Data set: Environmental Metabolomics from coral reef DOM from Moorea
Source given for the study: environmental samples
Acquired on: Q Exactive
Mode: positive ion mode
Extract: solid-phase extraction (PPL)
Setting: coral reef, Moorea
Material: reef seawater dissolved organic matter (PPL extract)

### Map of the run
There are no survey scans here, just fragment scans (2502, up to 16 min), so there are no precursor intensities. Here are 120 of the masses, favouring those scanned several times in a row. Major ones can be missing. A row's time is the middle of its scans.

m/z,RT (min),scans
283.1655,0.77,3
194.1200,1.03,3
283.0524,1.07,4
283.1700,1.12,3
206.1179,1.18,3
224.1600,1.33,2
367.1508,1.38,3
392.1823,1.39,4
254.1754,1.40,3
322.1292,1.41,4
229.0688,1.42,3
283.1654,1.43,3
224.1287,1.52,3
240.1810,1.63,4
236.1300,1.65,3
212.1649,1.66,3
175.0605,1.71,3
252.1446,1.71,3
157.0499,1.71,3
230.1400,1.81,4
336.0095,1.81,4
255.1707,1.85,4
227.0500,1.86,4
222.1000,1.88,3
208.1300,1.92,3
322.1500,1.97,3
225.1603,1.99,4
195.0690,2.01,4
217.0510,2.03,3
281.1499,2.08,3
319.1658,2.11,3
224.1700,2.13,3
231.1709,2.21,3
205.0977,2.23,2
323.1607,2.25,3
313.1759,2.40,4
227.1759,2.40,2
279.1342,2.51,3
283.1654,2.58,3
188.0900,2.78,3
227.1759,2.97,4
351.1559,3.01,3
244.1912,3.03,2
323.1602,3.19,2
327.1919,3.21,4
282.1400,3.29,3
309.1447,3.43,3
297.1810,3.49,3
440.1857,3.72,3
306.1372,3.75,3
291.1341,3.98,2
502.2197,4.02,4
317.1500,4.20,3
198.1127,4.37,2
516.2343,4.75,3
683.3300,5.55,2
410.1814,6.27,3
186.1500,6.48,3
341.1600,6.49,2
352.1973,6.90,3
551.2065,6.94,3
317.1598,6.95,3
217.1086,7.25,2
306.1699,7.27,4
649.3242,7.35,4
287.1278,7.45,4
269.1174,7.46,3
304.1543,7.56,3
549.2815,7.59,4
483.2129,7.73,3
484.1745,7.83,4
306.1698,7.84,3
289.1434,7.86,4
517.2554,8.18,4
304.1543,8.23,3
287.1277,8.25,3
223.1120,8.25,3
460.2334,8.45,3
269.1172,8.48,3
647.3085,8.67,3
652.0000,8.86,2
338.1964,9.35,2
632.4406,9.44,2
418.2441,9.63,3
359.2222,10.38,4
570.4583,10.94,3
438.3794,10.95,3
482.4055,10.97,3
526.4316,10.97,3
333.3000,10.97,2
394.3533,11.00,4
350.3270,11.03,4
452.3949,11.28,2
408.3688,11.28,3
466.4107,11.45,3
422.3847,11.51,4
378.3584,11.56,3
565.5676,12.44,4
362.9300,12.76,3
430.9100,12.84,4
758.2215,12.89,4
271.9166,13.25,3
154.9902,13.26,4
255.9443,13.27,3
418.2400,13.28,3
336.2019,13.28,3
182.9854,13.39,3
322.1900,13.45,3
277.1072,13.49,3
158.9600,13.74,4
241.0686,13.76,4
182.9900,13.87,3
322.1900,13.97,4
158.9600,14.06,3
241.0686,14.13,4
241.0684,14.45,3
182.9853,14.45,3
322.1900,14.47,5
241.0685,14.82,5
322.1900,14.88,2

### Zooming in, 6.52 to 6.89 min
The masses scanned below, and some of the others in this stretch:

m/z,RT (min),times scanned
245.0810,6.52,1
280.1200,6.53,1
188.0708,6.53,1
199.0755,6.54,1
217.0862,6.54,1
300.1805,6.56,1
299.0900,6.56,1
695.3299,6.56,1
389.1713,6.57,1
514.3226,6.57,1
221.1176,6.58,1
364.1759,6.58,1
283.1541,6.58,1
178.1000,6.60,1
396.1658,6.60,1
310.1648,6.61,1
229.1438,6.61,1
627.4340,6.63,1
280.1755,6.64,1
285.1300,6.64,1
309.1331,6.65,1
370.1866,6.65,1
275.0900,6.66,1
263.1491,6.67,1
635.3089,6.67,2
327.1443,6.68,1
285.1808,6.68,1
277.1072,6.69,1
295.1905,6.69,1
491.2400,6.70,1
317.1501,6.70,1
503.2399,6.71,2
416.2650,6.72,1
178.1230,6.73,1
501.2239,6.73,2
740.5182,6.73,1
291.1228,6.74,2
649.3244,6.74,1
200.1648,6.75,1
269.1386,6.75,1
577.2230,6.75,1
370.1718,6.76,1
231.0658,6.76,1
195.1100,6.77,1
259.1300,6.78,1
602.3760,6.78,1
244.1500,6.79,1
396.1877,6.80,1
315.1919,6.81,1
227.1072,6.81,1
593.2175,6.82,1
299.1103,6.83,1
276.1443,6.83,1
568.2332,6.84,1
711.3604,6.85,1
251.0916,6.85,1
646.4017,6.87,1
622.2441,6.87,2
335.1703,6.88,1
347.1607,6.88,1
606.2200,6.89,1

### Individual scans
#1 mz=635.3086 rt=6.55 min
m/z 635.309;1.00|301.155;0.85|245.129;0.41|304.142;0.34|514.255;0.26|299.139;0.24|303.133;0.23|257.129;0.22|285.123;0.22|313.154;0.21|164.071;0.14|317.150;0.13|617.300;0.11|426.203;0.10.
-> Likely formula C34H42N4O8 ([M+H]+, ion C34H43N4O8+). Likely class: Tetrapyrroles and derivatives.
Fragment ions: m/z 164.071 C9H10NO2+; m/z 245.129 C14H17N2O2+; m/z 257.129 C15H17N2O2+; m/z 285.123 C16H17N2O3+; m/z 299.139 C17H19N2O3+; m/z 301.155 C17H21N2O3+; m/z 303.133 C16H19N2O4+; m/z 304.142 C16H20N2O4+•; m/z 313.154 C18H21N2O3+; m/z 317.150 C17H21N2O4+; m/z 426.203 C23H28N3O5+; m/z 514.255 C27H36N3O7+; m/z 635.309 precursor

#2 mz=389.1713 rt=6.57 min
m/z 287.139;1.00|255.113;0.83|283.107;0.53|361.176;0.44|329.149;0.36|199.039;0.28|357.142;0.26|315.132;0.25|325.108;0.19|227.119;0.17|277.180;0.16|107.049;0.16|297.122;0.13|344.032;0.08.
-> Likely formula C20H24N2O6 ([M+H]+, ion C20H25N2O6+).
Fragment ions: m/z 107.049 C7H7O+; m/z 199.039 C12H7O3+; m/z 227.119 C14H15N2O+; m/z 255.113 C15H15N2O2+; m/z 277.180 C17H25O3+; m/z 283.107 C16H15N2O3+; m/z 287.139 C16H19N2O3+; m/z 297.122 C14H19NO6+•; m/z 325.108 C19H17O5+; m/z 361.176 C19H25N2O5+

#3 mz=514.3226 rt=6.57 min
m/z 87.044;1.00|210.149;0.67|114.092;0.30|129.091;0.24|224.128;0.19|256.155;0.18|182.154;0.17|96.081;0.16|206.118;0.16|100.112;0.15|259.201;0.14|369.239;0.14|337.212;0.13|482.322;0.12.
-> Best ion formula, uncertain: C23H48NO11+. A better scan would help confirm this.
Fragment ions: m/z 87.044 C4H7O2+; m/z 129.091 C7H13O2+; m/z 182.154 C11H20NO+; m/z 206.118 C12H16NO2+; m/z 210.149 C12H20NO2+; m/z 224.128 C12H18NO3+; m/z 256.155 C13H22NO4+

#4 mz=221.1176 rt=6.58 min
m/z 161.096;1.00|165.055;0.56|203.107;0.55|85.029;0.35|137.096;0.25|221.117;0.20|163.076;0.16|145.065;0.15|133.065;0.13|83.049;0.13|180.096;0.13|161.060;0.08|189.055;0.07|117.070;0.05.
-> Ion formula C13H17O3+; adduct and structure open.
Fragment ions: m/z 83.049 C5H7O+; m/z 85.029 C4H5O2+; m/z 117.070 C9H9+; m/z 133.065 C9H9O+; m/z 137.096 C9H13O+; m/z 145.065 C10H9O+; m/z 161.060 C10H9O2+; m/z 161.096 C11H13O+; m/z 163.076 C10H11O2+; m/z 165.055 C9H9O3+; m/z 203.107 C13H15O2+; m/z 221.117 precursor

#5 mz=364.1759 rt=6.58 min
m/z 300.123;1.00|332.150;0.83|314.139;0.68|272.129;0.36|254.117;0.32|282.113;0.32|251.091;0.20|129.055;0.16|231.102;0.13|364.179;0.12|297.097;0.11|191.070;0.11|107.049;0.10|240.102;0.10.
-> Ion formula C19H26NO6+; adduct and structure open.
Fragment ions: m/z 107.049 C7H7O+; m/z 129.055 C6H9O3+; m/z 191.070 C11H11O3+; m/z 231.102 C14H15O3+; m/z 251.091 C13H15O5+; m/z 254.117 C16H16NO2+; m/z 272.129 C16H18NO3+; m/z 282.113 C17H16NO3+; m/z 300.123 C17H18NO4+; m/z 314.139 C18H20NO4+; m/z 332.150 C18H22NO5+; m/z 364.179 precursor

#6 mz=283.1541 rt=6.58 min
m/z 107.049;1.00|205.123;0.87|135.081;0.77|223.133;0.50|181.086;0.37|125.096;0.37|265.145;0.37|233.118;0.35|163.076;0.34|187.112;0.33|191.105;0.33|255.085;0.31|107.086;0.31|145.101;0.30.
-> Likely formula C15H22O5 ([M+H]+, ion C15H23O5+).
Fragment ions: m/z 107.049 C7H7O+; m/z 107.086 C8H11+; m/z 125.096 C8H13O+; m/z 135.081 C9H11O+; m/z 145.101 C11H13+; m/z 163.076 C10H11O2+; m/z 181.086 C10H13O3+; m/z 187.112 C13H15O+; m/z 205.123 C13H17O2+; m/z 223.133 C13H19O3+; m/z 233.118 C14H17O3+; m/z 265.145 C15H21O4+
Possible structures for C15H22O5 [M+H]+ (probability): artemisinin, CC1CCC2C(C)C(=O)OC3OC4(C)CCC1C32OO4 (0.29); 3,4-dimethyl-5-carboxyethyl-2-furanhexanoic acid, Cc1c(CCCCCC(=O)O)oc(CCC(=O)O)c1C (0.05); CCC12CCC3C(C)CCC4CC(=O)OC(O1)C43OO2 (0.04); CC1COC2OC3(C)CCC4C(C)C(=O)CC1C24OO3 (0.04); none of these (0.58)

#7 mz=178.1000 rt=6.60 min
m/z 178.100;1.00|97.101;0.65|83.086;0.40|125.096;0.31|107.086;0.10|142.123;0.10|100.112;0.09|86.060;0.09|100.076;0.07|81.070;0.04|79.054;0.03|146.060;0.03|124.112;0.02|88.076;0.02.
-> Tentatively 8-chlorooctanamide, NC(=O)CCCCCCCCl (C8H16ClNO, [M+H]+). Likely class: Fatty Acyls.
Fragment ions: m/z 79.054 C6H7+; m/z 81.070 C6H9+; m/z 83.086 C6H11+; m/z 86.060 C4H8NO+; m/z 97.101 C7H13+; m/z 100.076 C5H10NO+; m/z 100.112 C6H14N+; m/z 142.123 C8H16NO+; m/z 178.100 precursor
Possible structures for C8H16ClNO [M+H]+ (probability): 8-chlorooctanamide, NC(=O)CCCCCCCCl (0.64); none of these (0.36)

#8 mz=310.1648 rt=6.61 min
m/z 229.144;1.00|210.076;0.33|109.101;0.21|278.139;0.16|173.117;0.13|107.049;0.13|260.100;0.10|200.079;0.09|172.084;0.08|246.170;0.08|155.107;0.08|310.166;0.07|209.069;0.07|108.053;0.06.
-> Mass differences fit CH4O to 278.139. By mass alone: 173.117 C9H17O3+, 155.107 C9H15O2+, 109.101 C8H13+, 107.049 C7H7O+. Ranked ion formulas (unconfirmed): C16H24NO5+, score 0.45. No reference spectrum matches.

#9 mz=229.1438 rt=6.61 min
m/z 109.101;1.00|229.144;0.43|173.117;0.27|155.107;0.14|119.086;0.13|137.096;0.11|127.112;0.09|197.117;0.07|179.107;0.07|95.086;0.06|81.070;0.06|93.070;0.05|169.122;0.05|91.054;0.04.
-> Ion formula C12H21O4+; adduct and structure open.
Fragment ions: m/z 81.070 C6H9+; m/z 91.054 C7H7+; m/z 93.070 C7H9+; m/z 95.086 C7H11+; m/z 109.101 C8H13+; m/z 119.086 C9H11+; m/z 127.112 C8H15O+; m/z 137.096 C9H13O+; m/z 155.107 C9H15O2+; m/z 169.122 C10H17O2+; m/z 173.117 C9H17O3+; m/z 179.107 C11H15O2+; m/z 197.117 C11H17O3+; m/z 229.144 precursor

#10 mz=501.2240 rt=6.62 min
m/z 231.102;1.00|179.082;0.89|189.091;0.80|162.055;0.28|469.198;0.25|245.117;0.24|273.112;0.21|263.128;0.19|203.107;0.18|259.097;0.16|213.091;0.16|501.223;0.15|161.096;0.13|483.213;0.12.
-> Likely formula C26H32N2O8 ([M+H]+, ion C26H33N2O8+).
Fragment ions: m/z 161.096 C11H13O+; m/z 162.055 C9H8NO2+; m/z 179.082 C9H11N2O2+; m/z 189.091 C12H13O2+; m/z 203.107 C13H15O2+; m/z 213.091 C14H13O2+; m/z 231.102 C14H15O3+; m/z 245.117 C15H17O3+; m/z 259.097 C15H15O4+; m/z 263.128 C15H19O4+; m/z 273.112 C16H17O4+; m/z 469.198 C25H29N2O7+; m/z 483.213 C26H31N2O7+; m/z 501.223 precursor

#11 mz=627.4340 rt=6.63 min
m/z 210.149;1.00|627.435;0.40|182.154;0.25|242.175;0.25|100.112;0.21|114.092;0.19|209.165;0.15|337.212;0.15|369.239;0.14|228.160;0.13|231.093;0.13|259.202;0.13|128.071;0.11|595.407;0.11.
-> Likely formula C32H58N4O8 ([M+H]+, ion C32H59N4O8+). Likely class: Fatty Acyls.
Fragment ions: m/z 100.112 C6H14N+; m/z 114.092 C6H12NO+; m/z 128.071 C6H10NO2+; m/z 182.154 C11H20NO+; m/z 209.165 C12H21N2O+; m/z 210.149 C12H20NO2+; m/z 228.160 C12H22NO3+; m/z 231.093 C4H15N4O7+; m/z 242.175 C13H24NO3+; m/z 259.202 C13H27N2O3+; m/z 337.212 C18H29N2O4+; m/z 369.239 C19H33N2O5+; m/z 595.407 C31H55N4O7+; m/z 627.435 precursor

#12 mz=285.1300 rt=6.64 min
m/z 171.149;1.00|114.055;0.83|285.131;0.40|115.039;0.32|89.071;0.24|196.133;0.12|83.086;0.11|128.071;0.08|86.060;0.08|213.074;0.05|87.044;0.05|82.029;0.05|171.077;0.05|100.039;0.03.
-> Best ion formula, uncertain: C12H22NaO6+. Another ion of the same compound would help confirm this. Much of the strong signal is not assigned to this ion.

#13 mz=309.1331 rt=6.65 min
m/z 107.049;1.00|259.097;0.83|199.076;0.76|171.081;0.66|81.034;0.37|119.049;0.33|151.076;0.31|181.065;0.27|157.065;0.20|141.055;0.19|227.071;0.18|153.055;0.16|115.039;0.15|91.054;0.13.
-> Likely formula C16H20O6 ([M+H]+, ion C16H21O6+).
Fragment ions: m/z 81.034 C5H5O+; m/z 91.054 C7H7+; m/z 107.049 C7H7O+; m/z 115.039 C5H7O3+; m/z 119.049 C8H7O+; m/z 141.055 C7H9O3+; m/z 151.076 C9H11O2+; m/z 153.055 C8H9O3+; m/z 157.065 C11H9O+; m/z 171.081 C12H11O+; m/z 181.065 C13H9O+; m/z 199.076 C13H11O2+; m/z 227.071 C14H11O3+; m/z 259.097 C15H15O4+

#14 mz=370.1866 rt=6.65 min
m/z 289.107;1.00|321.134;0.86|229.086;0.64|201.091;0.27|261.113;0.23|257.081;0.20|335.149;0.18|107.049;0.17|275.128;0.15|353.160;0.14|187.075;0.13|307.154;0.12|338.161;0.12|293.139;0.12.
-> Likely formula C18H24O7 ([M+NH4]+, ion C18H28NO7+).
Fragment ions: m/z 107.049 C7H7O+; m/z 187.075 C12H11O2+; m/z 201.091 C13H13O2+; m/z 257.081 C15H13O4+; m/z 261.113 C15H17O4+; m/z 275.128 C16H19O4+; m/z 289.107 C16H17O5+; m/z 293.139 C16H21O5+; m/z 307.154 C17H23O5+; m/z 321.134 C17H21O6+; m/z 335.149 C18H23O6+; m/z 338.161 C17H24NO6+; m/z 353.160 C18H25O7+

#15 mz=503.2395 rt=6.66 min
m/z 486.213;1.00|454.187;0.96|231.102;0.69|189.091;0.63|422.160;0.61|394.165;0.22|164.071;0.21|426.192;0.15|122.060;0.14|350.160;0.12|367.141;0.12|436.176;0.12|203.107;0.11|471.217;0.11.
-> Likely formula C26H31NO8 ([M+NH4]+, ion C26H35N2O8+).
Fragment ions: m/z 122.060 C7H8NO+; m/z 164.071 C9H10NO2+; m/z 189.091 C12H13O2+; m/z 203.107 C13H15O2+; m/z 231.102 C14H15O3+; m/z 350.160 C18H24NO6+; m/z 367.141 C21H21NO5+•; m/z 394.165 C23H24NO5+; m/z 422.160 C24H24NO6+; m/z 426.192 C24H28NO6+; m/z 436.176 C25H26NO6+; m/z 454.187 C25H28NO7+; m/z 486.213 C26H32NO8+

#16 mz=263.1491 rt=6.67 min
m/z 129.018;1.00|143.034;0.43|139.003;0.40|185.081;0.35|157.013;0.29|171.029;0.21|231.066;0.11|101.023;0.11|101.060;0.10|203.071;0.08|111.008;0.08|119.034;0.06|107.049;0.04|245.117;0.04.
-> Likely formula C12H22O6 ([M+H]+, ion C12H23O6+).
Fragment ions: m/z 101.023 C4H5O3+; m/z 101.060 C5H9O2+; m/z 107.049 C7H7O+; m/z 111.008 C5H3O3+; m/z 119.034 C4H7O4+; m/z 129.018 C5H5O4+; m/z 143.034 C6H7O4+; m/z 185.081 C9H13O4+

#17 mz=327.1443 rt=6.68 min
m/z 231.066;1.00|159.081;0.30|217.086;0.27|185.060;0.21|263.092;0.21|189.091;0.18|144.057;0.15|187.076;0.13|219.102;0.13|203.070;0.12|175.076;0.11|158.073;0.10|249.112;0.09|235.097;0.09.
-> Likely formula C16H22O7 ([M+H]+, ion C16H23O7+).
Fragment ions: m/z 144.057 C10H8O+•; m/z 158.073 C11H10O+•; m/z 159.081 C11H11O+; m/z 175.076 C11H11O2+; m/z 189.091 C12H13O2+; m/z 217.086 C13H13O3+; m/z 219.102 C13H15O3+; m/z 231.066 C13H11O4+; m/z 235.097 C13H15O4+; m/z 249.112 C14H17O4+; m/z 263.092 C14H15O5+

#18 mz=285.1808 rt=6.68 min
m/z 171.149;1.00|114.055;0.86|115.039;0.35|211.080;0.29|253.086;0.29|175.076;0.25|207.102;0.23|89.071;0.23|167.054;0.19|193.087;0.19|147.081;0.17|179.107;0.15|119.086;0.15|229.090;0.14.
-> Likely formula C14H24N2O4 ([M+H]+, ion C14H25N2O4+). A better scan would help confirm this.
Fragment ions: m/z 89.071 C3H9N2O+; m/z 114.055 C5H8NO2+; m/z 115.039 C5H7O3+; m/z 119.086 C9H11+; m/z 147.081 C10H11O+; m/z 171.149 C9H19N2O+; m/z 175.076 C11H11O2+; m/z 179.107 C11H15O2+; m/z 193.087 C11H13O3+; m/z 207.102 C12H15O3+

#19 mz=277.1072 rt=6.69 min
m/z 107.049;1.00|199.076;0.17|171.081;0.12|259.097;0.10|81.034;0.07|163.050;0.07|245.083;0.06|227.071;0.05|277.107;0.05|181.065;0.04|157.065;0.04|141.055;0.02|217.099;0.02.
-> Ion formula C15H17O5+; adduct and structure open.
Fragment ions: m/z 81.034 C5H5O+; m/z 107.049 C7H7O+; m/z 157.065 C11H9O+; m/z 171.081 C12H11O+; m/z 181.065 C13H9O+; m/z 199.076 C13H11O2+; m/z 227.071 C14H11O3+; m/z 259.097 C15H15O4+; m/z 277.107 precursor

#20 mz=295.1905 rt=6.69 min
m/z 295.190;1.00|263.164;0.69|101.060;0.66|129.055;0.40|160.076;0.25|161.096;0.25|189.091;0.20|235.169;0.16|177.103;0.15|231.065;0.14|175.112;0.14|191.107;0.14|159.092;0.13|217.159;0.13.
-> Ion formula C17H27O4+; adduct and structure open.
Fragment ions: m/z 101.060 C5H9O2+; m/z 129.055 C6H9O3+; m/z 161.096 C11H13O+; m/z 175.112 C12H15O+; m/z 191.107 C12H15O2+; m/z 217.159 C15H21O+; m/z 235.169 C15H23O2+; m/z 263.164 C16H23O3+; m/z 295.190 precursor

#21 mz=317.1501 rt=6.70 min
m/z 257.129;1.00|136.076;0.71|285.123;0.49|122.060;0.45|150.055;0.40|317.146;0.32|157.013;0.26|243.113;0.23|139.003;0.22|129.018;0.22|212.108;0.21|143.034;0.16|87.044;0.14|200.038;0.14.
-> Likely formula C17H20N2O4 ([M+H]+, ion C17H21N2O4+).
Fragment ions: m/z 87.044 C4H7O2+; m/z 122.060 C7H8NO+; m/z 129.018 C5H5O4+; m/z 136.076 C8H10NO+; m/z 143.034 C6H7O4+; m/z 150.055 C8H8NO2+; m/z 212.108 C14H14NO+; m/z 243.113 C14H15N2O2+; m/z 257.129 C15H17N2O2+; m/z 285.123 C16H17N2O3+; m/z 317.146 precursor

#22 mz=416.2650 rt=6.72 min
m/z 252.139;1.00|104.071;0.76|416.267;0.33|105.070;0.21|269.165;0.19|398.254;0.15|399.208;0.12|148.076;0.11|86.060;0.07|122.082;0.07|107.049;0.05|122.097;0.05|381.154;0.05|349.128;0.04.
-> Mass differences fit H2O to 398.254. By mass alone: 122.097 C8H12N+, 122.082 C4H12NO3+, 107.049 C7H7O+, 105.070 C8H9+, 104.071 C4H10NO2+, 86.060 C4H8NO+. No confident formula. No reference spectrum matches.

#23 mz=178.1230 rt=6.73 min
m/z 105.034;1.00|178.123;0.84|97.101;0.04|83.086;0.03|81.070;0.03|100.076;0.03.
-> Ion formula C11H16NO+; adduct and structure open.
Fragment ions: m/z 97.101 C7H13+; m/z 105.034 C7H5O+; m/z 178.123 precursor

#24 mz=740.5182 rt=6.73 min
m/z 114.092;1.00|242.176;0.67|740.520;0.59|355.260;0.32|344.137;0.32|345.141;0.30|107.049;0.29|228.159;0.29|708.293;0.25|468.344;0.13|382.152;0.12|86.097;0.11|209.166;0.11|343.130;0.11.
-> Best ion formula, uncertain: C38H70N5O9+.
Fragment ions: m/z 86.097 C5H12N+; m/z 107.049 C7H7O+; m/z 114.092 C6H12NO+; m/z 209.166 C12H21N2O+; m/z 228.159 C12H22NO3+; m/z 242.176 C13H24NO3+; m/z 343.130 C18H19N2O5+; m/z 344.137 C16H18N5O4+; m/z 345.141 C13H21N4O7+; m/z 355.260 C19H35N2O4+; m/z 382.152 C19H20N5O4+; m/z 468.344 C25H46N3O5+; m/z 740.520 precursor

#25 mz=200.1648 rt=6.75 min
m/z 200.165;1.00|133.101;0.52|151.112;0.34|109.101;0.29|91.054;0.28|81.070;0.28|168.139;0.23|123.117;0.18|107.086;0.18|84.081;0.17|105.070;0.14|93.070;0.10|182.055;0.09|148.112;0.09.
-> Ion formula C11H22NO2+; adduct and structure open.
Fragment ions: m/z 81.070 C6H9+; m/z 84.081 C5H10N+; m/z 91.054 C7H7+; m/z 93.070 C7H9+; m/z 105.070 C8H9+; m/z 107.086 C8H11+; m/z 109.101 C8H13+; m/z 123.117 C9H15+; m/z 133.101 C10H13+; m/z 148.112 C10H14N+; m/z 151.112 C10H15O+; m/z 168.139 C10H18NO+; m/z 200.165 precursor

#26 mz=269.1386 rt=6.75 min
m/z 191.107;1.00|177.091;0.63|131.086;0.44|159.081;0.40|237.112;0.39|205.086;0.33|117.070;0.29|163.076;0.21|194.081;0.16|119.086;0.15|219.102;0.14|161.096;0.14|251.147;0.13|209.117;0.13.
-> Likely formula C14H20O5 ([M+H]+, ion C14H21O5+).
Fragment ions: m/z 117.070 C9H9+; m/z 119.086 C9H11+; m/z 131.086 C10H11+; m/z 159.081 C11H11O+; m/z 161.096 C11H13O+; m/z 163.076 C10H11O2+; m/z 177.091 C11H13O2+; m/z 191.107 C12H15O2+; m/z 205.086 C12H13O3+; m/z 209.117 C12H17O3+; m/z 219.102 C13H15O3+; m/z 237.112 C13H17O4+

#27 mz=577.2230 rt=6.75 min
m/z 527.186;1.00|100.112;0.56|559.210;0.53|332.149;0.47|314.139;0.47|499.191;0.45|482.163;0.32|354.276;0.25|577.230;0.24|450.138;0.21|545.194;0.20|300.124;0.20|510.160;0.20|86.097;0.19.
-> By mass alone: 100.112 C6H14N+, 86.097 C5H12N+. Commonly read as 86.097 (leucine or isoleucine immonium), though other structures fit. No confident formula. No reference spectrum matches.

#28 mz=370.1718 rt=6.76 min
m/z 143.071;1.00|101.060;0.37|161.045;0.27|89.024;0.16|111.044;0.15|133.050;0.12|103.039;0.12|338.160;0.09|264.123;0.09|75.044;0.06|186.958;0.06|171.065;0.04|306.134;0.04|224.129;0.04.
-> By mass alone: 161.045 C6H9O5+, 143.071 C7H11O3+, 133.050 C5H9O4+, 111.044 C6H7O2+, 103.039 C4H7O3+, 101.060 C5H9O2+, 89.024 C3H5O3+, 75.044 C3H7O2+. Ranked ion formulas (unconfirmed): C14H28NO10+, score 0.24. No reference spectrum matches.

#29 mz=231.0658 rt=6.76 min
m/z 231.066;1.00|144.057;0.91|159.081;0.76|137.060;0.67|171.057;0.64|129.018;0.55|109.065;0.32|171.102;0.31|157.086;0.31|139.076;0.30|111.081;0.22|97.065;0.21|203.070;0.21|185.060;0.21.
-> Best ion formula, uncertain: C13H11O4+.

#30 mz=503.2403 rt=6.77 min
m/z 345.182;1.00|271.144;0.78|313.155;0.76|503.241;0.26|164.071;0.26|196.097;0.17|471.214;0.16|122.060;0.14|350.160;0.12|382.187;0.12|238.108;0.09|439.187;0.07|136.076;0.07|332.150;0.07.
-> Likely formula C26H31NO8 ([M+NH4]+, ion C26H35N2O8+). A better scan would help confirm this.
Fragment ions: m/z 122.060 C7H8NO+; m/z 136.076 C8H10NO+; m/z 164.071 C9H10NO2+; m/z 196.097 C10H14NO3+; m/z 238.108 C12H16NO4+; m/z 271.144 C16H19N2O2+; m/z 313.155 C18H21N2O3+; m/z 332.150 C18H22NO5+; m/z 345.182 C19H25N2O4+; m/z 350.160 C18H24NO6+; m/z 382.187 C19H28NO7+; m/z 439.187 C24H27N2O6+; m/z 471.214 C25H31N2O7+; m/z 503.241 precursor

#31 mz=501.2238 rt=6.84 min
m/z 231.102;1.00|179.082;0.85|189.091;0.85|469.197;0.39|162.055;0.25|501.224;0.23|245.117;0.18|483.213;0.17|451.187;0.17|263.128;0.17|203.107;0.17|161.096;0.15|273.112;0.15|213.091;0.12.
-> Likely formula C26H32N2O8 ([M+H]+, ion C26H33N2O8+).
Fragment ions: m/z 161.096 C11H13O+; m/z 162.055 C9H8NO2+; m/z 179.082 C9H11N2O2+; m/z 189.091 C12H13O2+; m/z 203.107 C13H15O2+; m/z 213.091 C14H13O2+; m/z 231.102 C14H15O3+; m/z 245.117 C15H17O3+; m/z 263.128 C15H19O4+; m/z 273.112 C16H17O4+; m/z 451.187 C25H27N2O6+; m/z 469.197 C25H29N2O7+; m/z 483.213 C26H31N2O7+; m/z 501.224 precursor

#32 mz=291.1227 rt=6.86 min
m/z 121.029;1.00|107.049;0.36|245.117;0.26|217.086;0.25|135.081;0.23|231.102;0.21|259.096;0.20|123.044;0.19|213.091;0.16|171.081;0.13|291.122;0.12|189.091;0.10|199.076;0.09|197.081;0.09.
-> Likely formula C16H18O5 ([M+H]+, ion C16H19O5+).
Fragment ions: m/z 107.049 C7H7O+; m/z 121.029 C7H5O2+; m/z 123.044 C7H7O2+; m/z 135.081 C9H11O+; m/z 171.081 C12H11O+; m/z 189.091 C12H13O2+; m/z 197.081 C10H13O4+; m/z 199.076 C13H11O2+; m/z 213.091 C14H13O2+; m/z 217.086 C13H13O3+; m/z 231.102 C14H15O3+; m/z 245.117 C15H17O3+; m/z 259.096 C15H15O4+; m/z 291.122 precursor

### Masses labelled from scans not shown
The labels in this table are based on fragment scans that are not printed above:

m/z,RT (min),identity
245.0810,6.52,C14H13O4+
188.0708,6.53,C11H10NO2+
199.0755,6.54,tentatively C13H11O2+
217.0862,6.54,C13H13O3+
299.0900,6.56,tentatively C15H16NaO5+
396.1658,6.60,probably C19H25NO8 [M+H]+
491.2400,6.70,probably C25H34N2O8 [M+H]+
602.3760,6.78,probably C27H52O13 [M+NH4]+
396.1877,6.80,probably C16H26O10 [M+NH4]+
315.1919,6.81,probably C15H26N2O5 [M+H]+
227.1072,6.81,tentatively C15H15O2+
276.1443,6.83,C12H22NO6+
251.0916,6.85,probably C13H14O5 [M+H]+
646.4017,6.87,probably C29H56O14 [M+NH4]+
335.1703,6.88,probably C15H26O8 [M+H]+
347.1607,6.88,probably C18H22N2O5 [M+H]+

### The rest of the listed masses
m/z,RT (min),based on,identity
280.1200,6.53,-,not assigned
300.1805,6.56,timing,probably [M+NH4]+ of the molecule that gives 283.1541 (C15H22O5)
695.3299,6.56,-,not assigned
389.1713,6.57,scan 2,probably C20H24N2O6 [M+H]+
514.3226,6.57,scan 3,tentatively C23H48NO11+
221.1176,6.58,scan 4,C13H17O3+
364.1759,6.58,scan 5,C19H26NO6+
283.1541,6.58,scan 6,probably C15H22O5 [M+H]+
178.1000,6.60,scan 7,"tentatively 8-chlorooctanamide, C8H16ClNO [M+H]+"
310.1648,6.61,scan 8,not assigned
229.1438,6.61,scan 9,C12H21O4+
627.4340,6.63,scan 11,probably C32H58N4O8 [M+H]+
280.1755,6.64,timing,probably [M+NH4]+ of the molecule that gives 263.1491 (C12H22O6)
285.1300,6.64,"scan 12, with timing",probably [M+Na]+ of the molecule that gives 263.1491 (C12H22O6)
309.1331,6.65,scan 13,probably C16H20O6 [M+H]+
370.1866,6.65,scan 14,probably C18H24O7 [M+NH4]+
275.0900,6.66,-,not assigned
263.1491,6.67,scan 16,probably C12H22O6 [M+H]+
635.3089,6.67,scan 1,probably C34H42N4O8 [M+H]+
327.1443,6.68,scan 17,probably C16H22O7 [M+H]+
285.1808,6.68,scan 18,probably C14H24N2O4 [M+H]+
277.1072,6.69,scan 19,C15H17O5+
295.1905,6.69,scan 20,C17H27O4+
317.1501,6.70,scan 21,probably C17H20N2O4 [M+H]+
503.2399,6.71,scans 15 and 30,probably C26H31NO8 [M+NH4]+
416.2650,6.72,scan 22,not assigned
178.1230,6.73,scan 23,C11H16NO+
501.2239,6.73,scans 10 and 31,probably C26H32N2O8 [M+H]+
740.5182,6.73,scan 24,tentatively C38H70N5O9+
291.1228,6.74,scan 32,probably C16H18O5 [M+H]+
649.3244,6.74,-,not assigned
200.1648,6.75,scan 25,C11H22NO2+
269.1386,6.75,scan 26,probably C14H20O5 [M+H]+
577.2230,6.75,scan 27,not assigned
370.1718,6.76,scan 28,not assigned
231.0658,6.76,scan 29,tentatively C13H11O4+
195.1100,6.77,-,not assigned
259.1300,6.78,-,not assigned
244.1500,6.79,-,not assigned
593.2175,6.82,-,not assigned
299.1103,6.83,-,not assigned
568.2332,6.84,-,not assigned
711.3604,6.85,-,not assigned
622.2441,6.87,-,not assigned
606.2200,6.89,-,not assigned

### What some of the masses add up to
- At 6.58 min, 2 masses probably come from one molecule, C15H22O5: 283.1541 [M+H]+ and 300.1805 [M+NH4]+.
- At 6.67 min, 3 masses probably come from one molecule, C12H22O6: 263.1491 [M+H]+, 285.1300 [M+Na]+ and 280.1755 [M+NH4]+.